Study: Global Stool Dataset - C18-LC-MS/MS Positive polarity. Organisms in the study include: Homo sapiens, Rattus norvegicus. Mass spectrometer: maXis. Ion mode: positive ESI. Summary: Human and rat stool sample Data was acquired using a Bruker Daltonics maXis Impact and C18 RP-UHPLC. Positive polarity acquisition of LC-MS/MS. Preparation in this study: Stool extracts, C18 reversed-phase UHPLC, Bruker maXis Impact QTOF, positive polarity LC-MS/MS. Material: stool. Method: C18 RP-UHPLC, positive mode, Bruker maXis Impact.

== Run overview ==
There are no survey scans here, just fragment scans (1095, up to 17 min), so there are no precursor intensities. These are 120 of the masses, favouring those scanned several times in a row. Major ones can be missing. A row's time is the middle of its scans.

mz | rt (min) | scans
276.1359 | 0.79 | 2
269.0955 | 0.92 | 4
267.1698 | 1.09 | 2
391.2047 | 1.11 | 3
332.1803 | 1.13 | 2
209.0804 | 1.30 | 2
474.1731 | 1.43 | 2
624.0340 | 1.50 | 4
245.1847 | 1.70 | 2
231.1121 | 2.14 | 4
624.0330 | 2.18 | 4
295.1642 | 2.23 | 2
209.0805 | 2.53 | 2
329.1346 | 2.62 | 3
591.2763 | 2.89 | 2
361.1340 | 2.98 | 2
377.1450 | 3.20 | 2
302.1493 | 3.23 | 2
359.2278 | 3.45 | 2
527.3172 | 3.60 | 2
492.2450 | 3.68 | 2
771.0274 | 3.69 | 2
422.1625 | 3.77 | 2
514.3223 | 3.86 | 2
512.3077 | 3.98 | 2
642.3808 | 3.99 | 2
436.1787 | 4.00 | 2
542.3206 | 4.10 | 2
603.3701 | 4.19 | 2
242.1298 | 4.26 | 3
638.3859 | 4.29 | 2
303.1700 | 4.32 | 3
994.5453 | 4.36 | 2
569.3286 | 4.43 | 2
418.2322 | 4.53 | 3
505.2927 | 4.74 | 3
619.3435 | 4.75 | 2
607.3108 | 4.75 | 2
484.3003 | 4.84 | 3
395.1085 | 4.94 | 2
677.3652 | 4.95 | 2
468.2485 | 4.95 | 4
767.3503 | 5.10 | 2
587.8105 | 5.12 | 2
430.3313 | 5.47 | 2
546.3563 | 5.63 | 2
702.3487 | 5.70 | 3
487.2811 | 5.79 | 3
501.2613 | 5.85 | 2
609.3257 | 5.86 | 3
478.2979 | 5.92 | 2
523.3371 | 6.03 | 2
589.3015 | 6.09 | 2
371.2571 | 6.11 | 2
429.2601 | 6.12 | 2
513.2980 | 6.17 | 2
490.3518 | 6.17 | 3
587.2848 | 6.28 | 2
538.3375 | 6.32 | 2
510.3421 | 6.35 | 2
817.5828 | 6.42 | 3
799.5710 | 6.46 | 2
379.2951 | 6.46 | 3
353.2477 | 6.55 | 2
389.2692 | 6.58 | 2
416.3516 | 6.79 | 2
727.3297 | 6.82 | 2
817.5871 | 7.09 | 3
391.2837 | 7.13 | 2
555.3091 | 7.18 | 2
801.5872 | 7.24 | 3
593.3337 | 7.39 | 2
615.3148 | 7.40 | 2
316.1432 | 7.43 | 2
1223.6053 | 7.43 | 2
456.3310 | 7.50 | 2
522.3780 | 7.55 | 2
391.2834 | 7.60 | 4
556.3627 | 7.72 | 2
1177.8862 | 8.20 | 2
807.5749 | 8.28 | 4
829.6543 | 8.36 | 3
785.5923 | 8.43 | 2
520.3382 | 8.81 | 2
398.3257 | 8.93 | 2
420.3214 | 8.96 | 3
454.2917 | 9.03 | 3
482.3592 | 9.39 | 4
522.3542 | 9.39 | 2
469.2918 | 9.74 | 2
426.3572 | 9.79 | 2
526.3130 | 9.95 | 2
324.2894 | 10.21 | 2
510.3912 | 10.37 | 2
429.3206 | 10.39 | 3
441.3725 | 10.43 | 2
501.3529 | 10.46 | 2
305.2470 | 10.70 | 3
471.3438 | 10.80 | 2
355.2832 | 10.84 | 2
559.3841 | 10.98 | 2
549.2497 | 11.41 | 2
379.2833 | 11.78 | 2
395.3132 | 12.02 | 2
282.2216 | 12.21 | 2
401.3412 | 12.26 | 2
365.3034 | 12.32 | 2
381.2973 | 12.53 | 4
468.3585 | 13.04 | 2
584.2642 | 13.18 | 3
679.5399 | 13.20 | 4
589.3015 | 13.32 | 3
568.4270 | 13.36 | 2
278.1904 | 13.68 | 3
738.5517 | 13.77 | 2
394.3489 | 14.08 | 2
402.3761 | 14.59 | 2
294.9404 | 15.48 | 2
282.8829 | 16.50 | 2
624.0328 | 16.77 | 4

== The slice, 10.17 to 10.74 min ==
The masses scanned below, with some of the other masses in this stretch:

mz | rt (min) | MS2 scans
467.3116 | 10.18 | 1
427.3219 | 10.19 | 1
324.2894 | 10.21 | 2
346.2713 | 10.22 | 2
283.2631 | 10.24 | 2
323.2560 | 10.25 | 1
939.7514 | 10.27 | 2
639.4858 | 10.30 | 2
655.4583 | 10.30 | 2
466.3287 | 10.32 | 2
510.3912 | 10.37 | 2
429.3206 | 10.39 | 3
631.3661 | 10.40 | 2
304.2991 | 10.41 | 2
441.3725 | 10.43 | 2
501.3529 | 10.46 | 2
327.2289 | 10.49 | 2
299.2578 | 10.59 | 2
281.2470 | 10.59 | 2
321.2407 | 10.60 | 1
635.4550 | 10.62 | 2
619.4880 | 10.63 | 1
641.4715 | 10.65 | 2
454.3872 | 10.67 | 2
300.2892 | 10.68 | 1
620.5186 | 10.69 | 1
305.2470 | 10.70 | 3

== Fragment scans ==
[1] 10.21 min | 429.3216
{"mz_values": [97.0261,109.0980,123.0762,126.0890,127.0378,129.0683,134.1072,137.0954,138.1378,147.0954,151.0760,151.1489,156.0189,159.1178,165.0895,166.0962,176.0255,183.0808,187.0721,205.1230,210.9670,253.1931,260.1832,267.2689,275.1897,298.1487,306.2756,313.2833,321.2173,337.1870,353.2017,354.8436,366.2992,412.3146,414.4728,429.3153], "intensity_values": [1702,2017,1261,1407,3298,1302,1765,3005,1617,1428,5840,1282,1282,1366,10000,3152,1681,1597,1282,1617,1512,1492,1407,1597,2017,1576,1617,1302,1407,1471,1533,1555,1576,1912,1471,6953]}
Losses from the precursor: C6H10O5 to 267.2689. Low-mass fragments fit 166.0962 C8H12N3O+. No formula scored well. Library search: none.

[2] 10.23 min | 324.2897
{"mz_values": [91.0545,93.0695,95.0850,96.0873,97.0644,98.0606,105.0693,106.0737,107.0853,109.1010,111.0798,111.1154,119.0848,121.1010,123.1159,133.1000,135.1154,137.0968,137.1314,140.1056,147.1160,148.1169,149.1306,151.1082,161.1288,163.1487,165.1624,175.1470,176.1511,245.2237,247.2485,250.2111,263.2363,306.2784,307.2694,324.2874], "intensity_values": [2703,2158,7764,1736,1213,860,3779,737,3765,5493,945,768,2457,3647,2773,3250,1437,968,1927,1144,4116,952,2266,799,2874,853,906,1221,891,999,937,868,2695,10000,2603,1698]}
C20H38NO2+; most likely C20H37NO2 as [M+H]+. No structure assigned.
Peaks: 324.2874 C20H38NO2+ (precursor) | 306.2784 C20H36NO+ (H2O lost) | 263.2363 C18H31O+ (C2H7NO lost) | 175.1470 C13H19+ | 165.1624 C12H21+ | 147.1160 C11H15+ | 140.1056 C8H14NO+ | 137.1314 C10H17+ | 135.1154 C10H15+ | 133.1000 C10H13+ | 123.1159 C9H15+ | 121.1010 C9H13+ | 119.0848 C9H11+ | 111.1154 C8H15+ | 111.0798 C7H11O+ | 109.1010 C8H13+ | 107.0853 C8H11+ | 105.0693 C8H9+ | 98.0606 C5H8NO+ | 97.0644 C6H9O+ | 95.0850 C7H11+ | 93.0695 C7H9+ | 91.0545 C7H7+

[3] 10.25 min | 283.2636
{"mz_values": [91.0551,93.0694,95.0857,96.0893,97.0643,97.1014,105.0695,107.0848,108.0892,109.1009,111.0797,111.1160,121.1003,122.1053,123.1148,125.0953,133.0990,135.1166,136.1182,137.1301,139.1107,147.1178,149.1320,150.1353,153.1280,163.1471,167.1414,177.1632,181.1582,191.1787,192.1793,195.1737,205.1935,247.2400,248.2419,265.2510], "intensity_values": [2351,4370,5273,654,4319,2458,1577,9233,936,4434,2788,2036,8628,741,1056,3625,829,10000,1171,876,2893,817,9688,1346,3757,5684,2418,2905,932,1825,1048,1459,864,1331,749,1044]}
C18H35O2+; most likely C18H34O2 as [M+H]+. No structure assigned.
Peaks: 265.2510 C18H33O+ (H2O lost) | 247.2400 C18H31+ (2 H2O lost) | 205.1935 C15H25+ | 195.1737 C13H23O+ (C5H12O lost) | 181.1582 C12H21O+ | 167.1414 C11H19O+ | 149.1320 C11H17+ | 139.1107 C9H15O+ | 135.1166 C10H15+ | 125.0953 C8H13O+ | 121.1003 C9H13+ | 111.1160 C8H15+ | 111.0797 C7H11O+ | 109.1009 C8H13+ | 107.0848 C8H11+ | 105.0695 C8H9+ | 97.1014 C7H13+ | 97.0643 C6H9O+ | 95.0857 C7H11+ | 93.0694 C7H9+

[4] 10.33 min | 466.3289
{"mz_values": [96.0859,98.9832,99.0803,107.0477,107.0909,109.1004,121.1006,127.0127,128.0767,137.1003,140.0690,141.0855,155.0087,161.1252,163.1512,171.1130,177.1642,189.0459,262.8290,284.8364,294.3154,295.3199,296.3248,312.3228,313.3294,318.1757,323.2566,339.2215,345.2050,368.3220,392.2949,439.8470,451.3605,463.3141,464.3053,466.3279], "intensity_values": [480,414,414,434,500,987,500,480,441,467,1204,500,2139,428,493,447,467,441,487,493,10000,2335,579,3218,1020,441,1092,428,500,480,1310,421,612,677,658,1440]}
Ion formula C23H49NO6P+; adduct and structure open. A better scan would help confirm this.

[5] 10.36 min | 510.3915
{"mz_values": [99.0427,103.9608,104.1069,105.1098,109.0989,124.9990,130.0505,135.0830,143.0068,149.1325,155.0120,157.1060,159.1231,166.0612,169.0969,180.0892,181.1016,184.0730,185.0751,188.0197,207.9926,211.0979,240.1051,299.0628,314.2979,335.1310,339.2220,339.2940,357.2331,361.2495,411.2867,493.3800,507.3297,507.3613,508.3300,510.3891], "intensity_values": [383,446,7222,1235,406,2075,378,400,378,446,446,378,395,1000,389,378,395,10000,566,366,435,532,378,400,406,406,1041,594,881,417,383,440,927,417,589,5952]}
Tentatively the lipid LPC O-18:0 (C26H56NO6P, [M+H]+).
Peaks: 510.3891 C26H57NO6P+ (precursor) | 184.0730 C5H15NO4P+ | 166.0612 C5H13NO3P+ | 149.1325 C11H17+ | 124.9990 C2H6O4P+ | 104.1069 C5H14NO+

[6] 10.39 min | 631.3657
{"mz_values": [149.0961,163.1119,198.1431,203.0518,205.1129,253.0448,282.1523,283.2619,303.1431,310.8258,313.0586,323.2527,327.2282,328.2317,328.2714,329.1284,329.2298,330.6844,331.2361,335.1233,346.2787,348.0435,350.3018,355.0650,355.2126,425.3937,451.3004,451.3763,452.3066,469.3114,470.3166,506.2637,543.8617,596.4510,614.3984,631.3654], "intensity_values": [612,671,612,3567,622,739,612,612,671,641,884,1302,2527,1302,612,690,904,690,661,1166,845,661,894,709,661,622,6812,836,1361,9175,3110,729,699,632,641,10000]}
Best ion formula, uncertain: C30H56NaO12+.
Peaks: 631.3654 C30H56NaO12+ (precursor) | 469.3114 C24H46NaO7+ | 451.3004 C24H44NaO6+ | 355.2126 C19H31O6+ | 323.2527 C18H36NaO3+ | 303.1431 C14H23O7+ | 283.2619 C18H35O2+ | 203.0518 C6H12NaO6+ | 163.1119 C11H15O+ | 149.0961 C10H13O+
Chance of each structure for C30H56O12 [M+Na]+: CCCCCCCCCCCCCCCCCC(=O)OCC1OC(OC2(CO)OC(CO)C(O)C2O)C(O)C(O)C1O: 25% | CCCCCCCCCCCCCCCCCC(=O)OC1C(O)C(CO)OC1(CO)OC1OC(CO)C(O)C(O)C1O: 4% | CCCCCCCCCCCCCCCCCC(=O)OCC1(OC2OC(CO)C(O)C(O)C2O)OC(CO)C(O)C1O: 4% | something else: 67%

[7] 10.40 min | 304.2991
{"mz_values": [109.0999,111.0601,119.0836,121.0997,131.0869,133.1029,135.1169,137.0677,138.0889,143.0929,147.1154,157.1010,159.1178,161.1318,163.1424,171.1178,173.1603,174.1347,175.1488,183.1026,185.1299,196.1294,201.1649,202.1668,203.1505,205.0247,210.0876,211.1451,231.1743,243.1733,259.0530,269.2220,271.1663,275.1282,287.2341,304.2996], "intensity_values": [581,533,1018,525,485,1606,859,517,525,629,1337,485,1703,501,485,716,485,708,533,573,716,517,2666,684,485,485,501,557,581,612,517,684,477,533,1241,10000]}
Best ion formula, uncertain: C21H38N+.

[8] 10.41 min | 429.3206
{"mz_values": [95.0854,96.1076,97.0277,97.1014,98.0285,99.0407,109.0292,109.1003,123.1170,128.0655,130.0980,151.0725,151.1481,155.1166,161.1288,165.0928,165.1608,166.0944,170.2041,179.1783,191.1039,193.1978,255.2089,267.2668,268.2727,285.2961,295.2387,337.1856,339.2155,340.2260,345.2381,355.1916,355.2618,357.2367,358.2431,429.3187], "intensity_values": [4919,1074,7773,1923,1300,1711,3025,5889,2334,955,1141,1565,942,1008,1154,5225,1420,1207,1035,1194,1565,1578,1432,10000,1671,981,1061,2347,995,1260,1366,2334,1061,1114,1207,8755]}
Best ion formula, uncertain: C24H45O6+.

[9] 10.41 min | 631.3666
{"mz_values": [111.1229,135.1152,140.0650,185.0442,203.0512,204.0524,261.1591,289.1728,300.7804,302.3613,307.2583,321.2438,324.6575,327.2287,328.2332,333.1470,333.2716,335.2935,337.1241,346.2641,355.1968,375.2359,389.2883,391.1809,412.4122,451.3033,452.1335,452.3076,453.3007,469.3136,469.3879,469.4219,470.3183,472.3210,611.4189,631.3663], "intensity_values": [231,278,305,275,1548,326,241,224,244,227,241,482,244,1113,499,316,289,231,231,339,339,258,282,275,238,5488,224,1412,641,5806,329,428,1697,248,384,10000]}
Losses from the precursor: C6H10O5 to 469.3136, C6H12O6 to 451.3033. No formula scored well. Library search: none.

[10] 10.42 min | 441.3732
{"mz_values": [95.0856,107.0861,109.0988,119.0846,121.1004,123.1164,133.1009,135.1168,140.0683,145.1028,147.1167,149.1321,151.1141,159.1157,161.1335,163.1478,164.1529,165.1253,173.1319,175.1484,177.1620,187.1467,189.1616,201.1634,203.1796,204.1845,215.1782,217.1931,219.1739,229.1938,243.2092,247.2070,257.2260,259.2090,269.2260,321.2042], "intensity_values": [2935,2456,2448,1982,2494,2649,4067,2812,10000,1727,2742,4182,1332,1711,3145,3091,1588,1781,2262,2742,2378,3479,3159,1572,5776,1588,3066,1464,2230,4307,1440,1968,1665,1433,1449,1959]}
Ion formula C30H49O2+; adduct and structure open.
Peaks: 269.2260 C20H29+ | 257.2260 C19H29+ | 243.2092 C18H27+ | 229.1938 C17H25+ | 219.1739 C15H23O+ | 217.1931 C16H25+ | 215.1782 C16H23+ | 203.1796 C15H23+ | 201.1634 C15H21+ | 187.1467 C14H19+ | 175.1484 C13H19+ | 173.1319 C13H17+ | 163.1478 C12H19+ | 159.1157 C12H15+ | 149.1321 C11H17+ | 147.1167 C11H15+ | 135.1168 C10H15+ | 133.1009 C10H13+ | 123.1164 C9H15+ | 121.1004 C9H13+ | 119.0846 C9H11+ | 107.0861 C8H11+ | 95.0856 C7H11+

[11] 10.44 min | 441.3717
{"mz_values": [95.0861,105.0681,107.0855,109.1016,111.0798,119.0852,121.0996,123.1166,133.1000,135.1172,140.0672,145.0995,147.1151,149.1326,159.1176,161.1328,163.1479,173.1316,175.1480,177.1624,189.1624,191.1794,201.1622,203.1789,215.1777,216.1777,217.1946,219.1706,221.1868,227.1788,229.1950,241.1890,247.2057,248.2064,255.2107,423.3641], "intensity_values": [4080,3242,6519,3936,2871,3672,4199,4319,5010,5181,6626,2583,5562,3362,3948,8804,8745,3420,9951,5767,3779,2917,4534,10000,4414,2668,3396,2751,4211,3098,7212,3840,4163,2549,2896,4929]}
Ion formula C30H49O2+; adduct and structure open. Class: Prenol lipids.
Peaks: 255.2107 C19H27+ | 247.2057 C17H27O+ | 229.1950 C17H25+ | 227.1788 C17H23+ | 217.1946 C16H25+ | 215.1777 C16H23+ | 203.1789 C15H23+ | 201.1622 C15H21+ | 191.1794 C14H23+ | 189.1624 C14H21+ | 177.1624 C13H21+ | 175.1480 C13H19+ | 173.1316 C13H17+ | 163.1479 C12H19+ | 161.1328 C12H17+ | 149.1326 C11H17+ | 135.1172 C10H15+ | 133.1000 C10H13+ | 123.1166 C9H15+ | 119.0852 C9H11+ | 111.0798 C7H11O+ | 109.1016 C8H13+ | 107.0855 C8H11+ | 95.0861 C7H11+

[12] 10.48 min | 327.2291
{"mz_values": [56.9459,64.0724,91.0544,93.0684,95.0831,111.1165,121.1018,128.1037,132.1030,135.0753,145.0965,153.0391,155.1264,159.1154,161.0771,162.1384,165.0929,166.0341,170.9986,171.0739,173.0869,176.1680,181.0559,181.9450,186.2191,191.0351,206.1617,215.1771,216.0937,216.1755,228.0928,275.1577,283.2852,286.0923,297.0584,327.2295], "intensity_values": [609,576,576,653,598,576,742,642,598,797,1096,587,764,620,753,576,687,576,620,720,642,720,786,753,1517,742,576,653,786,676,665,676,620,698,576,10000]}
Best ion formula, uncertain: C20H32NaO2+.

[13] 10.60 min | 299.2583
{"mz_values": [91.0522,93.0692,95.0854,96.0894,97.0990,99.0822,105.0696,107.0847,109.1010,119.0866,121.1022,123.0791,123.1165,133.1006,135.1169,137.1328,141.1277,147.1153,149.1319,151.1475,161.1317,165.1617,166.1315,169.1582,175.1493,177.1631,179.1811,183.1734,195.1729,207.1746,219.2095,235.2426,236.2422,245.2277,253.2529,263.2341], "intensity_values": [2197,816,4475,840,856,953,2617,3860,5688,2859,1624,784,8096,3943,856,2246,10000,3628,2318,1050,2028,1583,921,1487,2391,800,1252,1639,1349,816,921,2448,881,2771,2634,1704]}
Best ion formula, uncertain: C18H35O3+.
Peaks: 253.2529 C17H33O+ (CH2O2 lost) | 235.2426 C17H31+ (CH2O2 + H2O lost) | 219.2095 C16H27+ | 195.1729 C13H23O+ | 183.1734 C12H23O+ | 169.1582 C11H21O+ | 161.1317 C12H17+ | 151.1475 C11H19+ | 149.1319 C11H17+ | 147.1153 C11H15+ | 141.1277 C9H17O+ | 137.1328 C10H17+ | 135.1169 C10H15+ | 133.1006 C10H13+ | 123.1165 C9H15+ | 123.0791 C8H11O+ | 109.1010 C8H13+ | 107.0847 C8H11+ | 105.0696 C8H9+ | 95.0854 C7H11+ | 93.0692 C7H9+

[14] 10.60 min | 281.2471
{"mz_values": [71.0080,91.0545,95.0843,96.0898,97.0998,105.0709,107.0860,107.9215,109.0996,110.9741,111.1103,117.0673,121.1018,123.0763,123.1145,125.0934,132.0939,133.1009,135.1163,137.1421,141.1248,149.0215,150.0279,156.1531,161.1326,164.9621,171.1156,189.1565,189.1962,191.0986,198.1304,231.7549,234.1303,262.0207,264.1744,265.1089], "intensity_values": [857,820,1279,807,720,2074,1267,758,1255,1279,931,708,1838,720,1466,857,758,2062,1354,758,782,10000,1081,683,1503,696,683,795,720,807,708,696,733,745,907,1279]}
Best ion formula, uncertain: C18H33O2+. Much of the strong signal is not assigned to this ion.

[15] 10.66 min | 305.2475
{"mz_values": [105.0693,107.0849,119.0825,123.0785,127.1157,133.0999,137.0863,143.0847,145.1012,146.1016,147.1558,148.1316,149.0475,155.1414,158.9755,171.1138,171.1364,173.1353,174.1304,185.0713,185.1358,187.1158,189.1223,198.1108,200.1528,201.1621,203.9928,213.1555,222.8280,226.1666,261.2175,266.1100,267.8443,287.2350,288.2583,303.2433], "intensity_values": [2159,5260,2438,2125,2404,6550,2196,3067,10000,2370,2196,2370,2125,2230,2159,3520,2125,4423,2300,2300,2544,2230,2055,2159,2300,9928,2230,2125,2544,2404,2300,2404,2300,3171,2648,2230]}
Ion formula C20H33O2+; adduct and structure open.

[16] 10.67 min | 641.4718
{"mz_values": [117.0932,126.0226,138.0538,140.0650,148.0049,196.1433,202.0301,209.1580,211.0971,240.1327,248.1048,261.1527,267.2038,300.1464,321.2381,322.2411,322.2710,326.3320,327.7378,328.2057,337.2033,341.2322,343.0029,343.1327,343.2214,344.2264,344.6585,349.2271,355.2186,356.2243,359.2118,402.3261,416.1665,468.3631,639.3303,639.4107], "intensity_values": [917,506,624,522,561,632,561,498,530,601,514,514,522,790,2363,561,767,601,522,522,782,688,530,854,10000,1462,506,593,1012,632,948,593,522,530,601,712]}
Best ion formula, uncertain: C38H66NaO6+.
Peaks: 343.2214 C20H32NaO3+ | 341.2322 C19H33O5+ | 321.2381 C18H34NaO3+ | 211.0971 C11H15O4+

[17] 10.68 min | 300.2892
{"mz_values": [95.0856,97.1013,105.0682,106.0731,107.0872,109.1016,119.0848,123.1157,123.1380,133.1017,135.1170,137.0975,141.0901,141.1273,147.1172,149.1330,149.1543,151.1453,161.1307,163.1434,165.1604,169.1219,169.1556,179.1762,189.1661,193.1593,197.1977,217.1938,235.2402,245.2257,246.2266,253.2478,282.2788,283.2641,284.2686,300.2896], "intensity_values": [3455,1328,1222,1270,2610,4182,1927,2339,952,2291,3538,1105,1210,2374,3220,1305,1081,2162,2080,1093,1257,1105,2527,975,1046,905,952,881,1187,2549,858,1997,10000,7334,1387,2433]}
[M+H]+ of C18H37NO2; probably Palmitoylethanolamide, CCCCCCCCCCCCCCCC(=O)NCCO or a near isomer.
Peaks: 300.2896 C18H38NO2+ (precursor) | 282.2788 C18H36NO+ (H2O lost) | 235.2402 C17H31+ | 149.1330 C11H17+ | 147.1172 C11H15+ | 141.1273 C9H17O+ | 141.0901 C8H13O2+ | 135.1170 C10H15+ | 133.1017 C10H13+ | 123.1157 C9H15+ | 119.0848 C9H11+ | 109.1016 C8H13+ | 97.1013 C7H13+ | 95.0856 C7H11+
Chance of each structure for C18H37NO2 [M+H]+: Palmitoylethanolamide, CCCCCCCCCCCCCCCC(=O)NCCO: 30% | N-(3-hydroxypropyl)pentadecanamide, CCCCCCCCCCCCCCC(=O)NCCCO: 7% | something else: 63%

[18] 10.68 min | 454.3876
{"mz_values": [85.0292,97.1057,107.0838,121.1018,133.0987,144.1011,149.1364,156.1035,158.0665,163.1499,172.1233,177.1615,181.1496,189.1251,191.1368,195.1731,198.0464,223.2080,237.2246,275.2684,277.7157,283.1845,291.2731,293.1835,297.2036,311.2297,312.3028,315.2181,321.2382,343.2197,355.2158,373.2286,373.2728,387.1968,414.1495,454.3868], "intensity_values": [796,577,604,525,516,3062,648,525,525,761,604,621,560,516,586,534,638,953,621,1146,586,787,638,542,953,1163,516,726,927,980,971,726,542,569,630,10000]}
Best ion formula, uncertain: C27H52NO4+.

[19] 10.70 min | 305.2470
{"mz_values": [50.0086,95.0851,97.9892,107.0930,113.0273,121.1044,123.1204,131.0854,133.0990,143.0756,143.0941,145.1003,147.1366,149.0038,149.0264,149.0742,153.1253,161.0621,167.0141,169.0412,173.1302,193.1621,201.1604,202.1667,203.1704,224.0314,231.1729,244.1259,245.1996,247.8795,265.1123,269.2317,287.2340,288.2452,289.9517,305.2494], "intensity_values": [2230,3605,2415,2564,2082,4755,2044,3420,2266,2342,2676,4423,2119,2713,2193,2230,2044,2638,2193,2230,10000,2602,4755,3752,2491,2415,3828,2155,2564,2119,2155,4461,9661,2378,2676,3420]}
Ion formula C20H33O2+; adduct and structure open.

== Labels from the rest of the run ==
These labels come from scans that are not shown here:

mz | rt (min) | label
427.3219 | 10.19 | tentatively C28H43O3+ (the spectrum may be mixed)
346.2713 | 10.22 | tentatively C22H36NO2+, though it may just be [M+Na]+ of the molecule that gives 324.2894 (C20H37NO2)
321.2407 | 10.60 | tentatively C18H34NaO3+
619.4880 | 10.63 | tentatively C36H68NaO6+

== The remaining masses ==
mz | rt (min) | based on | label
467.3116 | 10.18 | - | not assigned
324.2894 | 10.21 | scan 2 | probably C20H37NO2 [M+H]+
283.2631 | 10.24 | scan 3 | probably C18H34O2 [M+H]+
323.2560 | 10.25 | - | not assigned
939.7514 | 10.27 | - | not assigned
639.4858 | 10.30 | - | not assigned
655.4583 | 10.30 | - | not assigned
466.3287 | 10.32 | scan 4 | probably C23H49NO6P+
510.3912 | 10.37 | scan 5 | tentatively LPC O-18:0, C26H56NO6P [M+H]+
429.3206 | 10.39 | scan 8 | tentatively C24H45O6+
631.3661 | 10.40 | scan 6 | tentatively C30H56NaO12+
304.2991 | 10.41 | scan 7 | tentatively C21H38N+
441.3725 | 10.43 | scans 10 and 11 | C30H49O2+
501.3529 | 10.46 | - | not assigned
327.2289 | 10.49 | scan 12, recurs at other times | tentatively C20H32NaO2+ (perhaps background, or a peak's tail)
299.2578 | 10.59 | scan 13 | tentatively C18H35O3+
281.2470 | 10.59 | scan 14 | tentatively C18H33O2+ (the spectrum may be mixed)
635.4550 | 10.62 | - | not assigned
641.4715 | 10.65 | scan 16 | tentatively C38H66NaO6+
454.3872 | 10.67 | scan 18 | tentatively C27H52NO4+
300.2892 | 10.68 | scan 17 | likely Palmitoylethanolamide or an isomer, C18H37NO2 [M+H]+
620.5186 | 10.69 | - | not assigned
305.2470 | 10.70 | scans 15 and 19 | probably C20H33O2+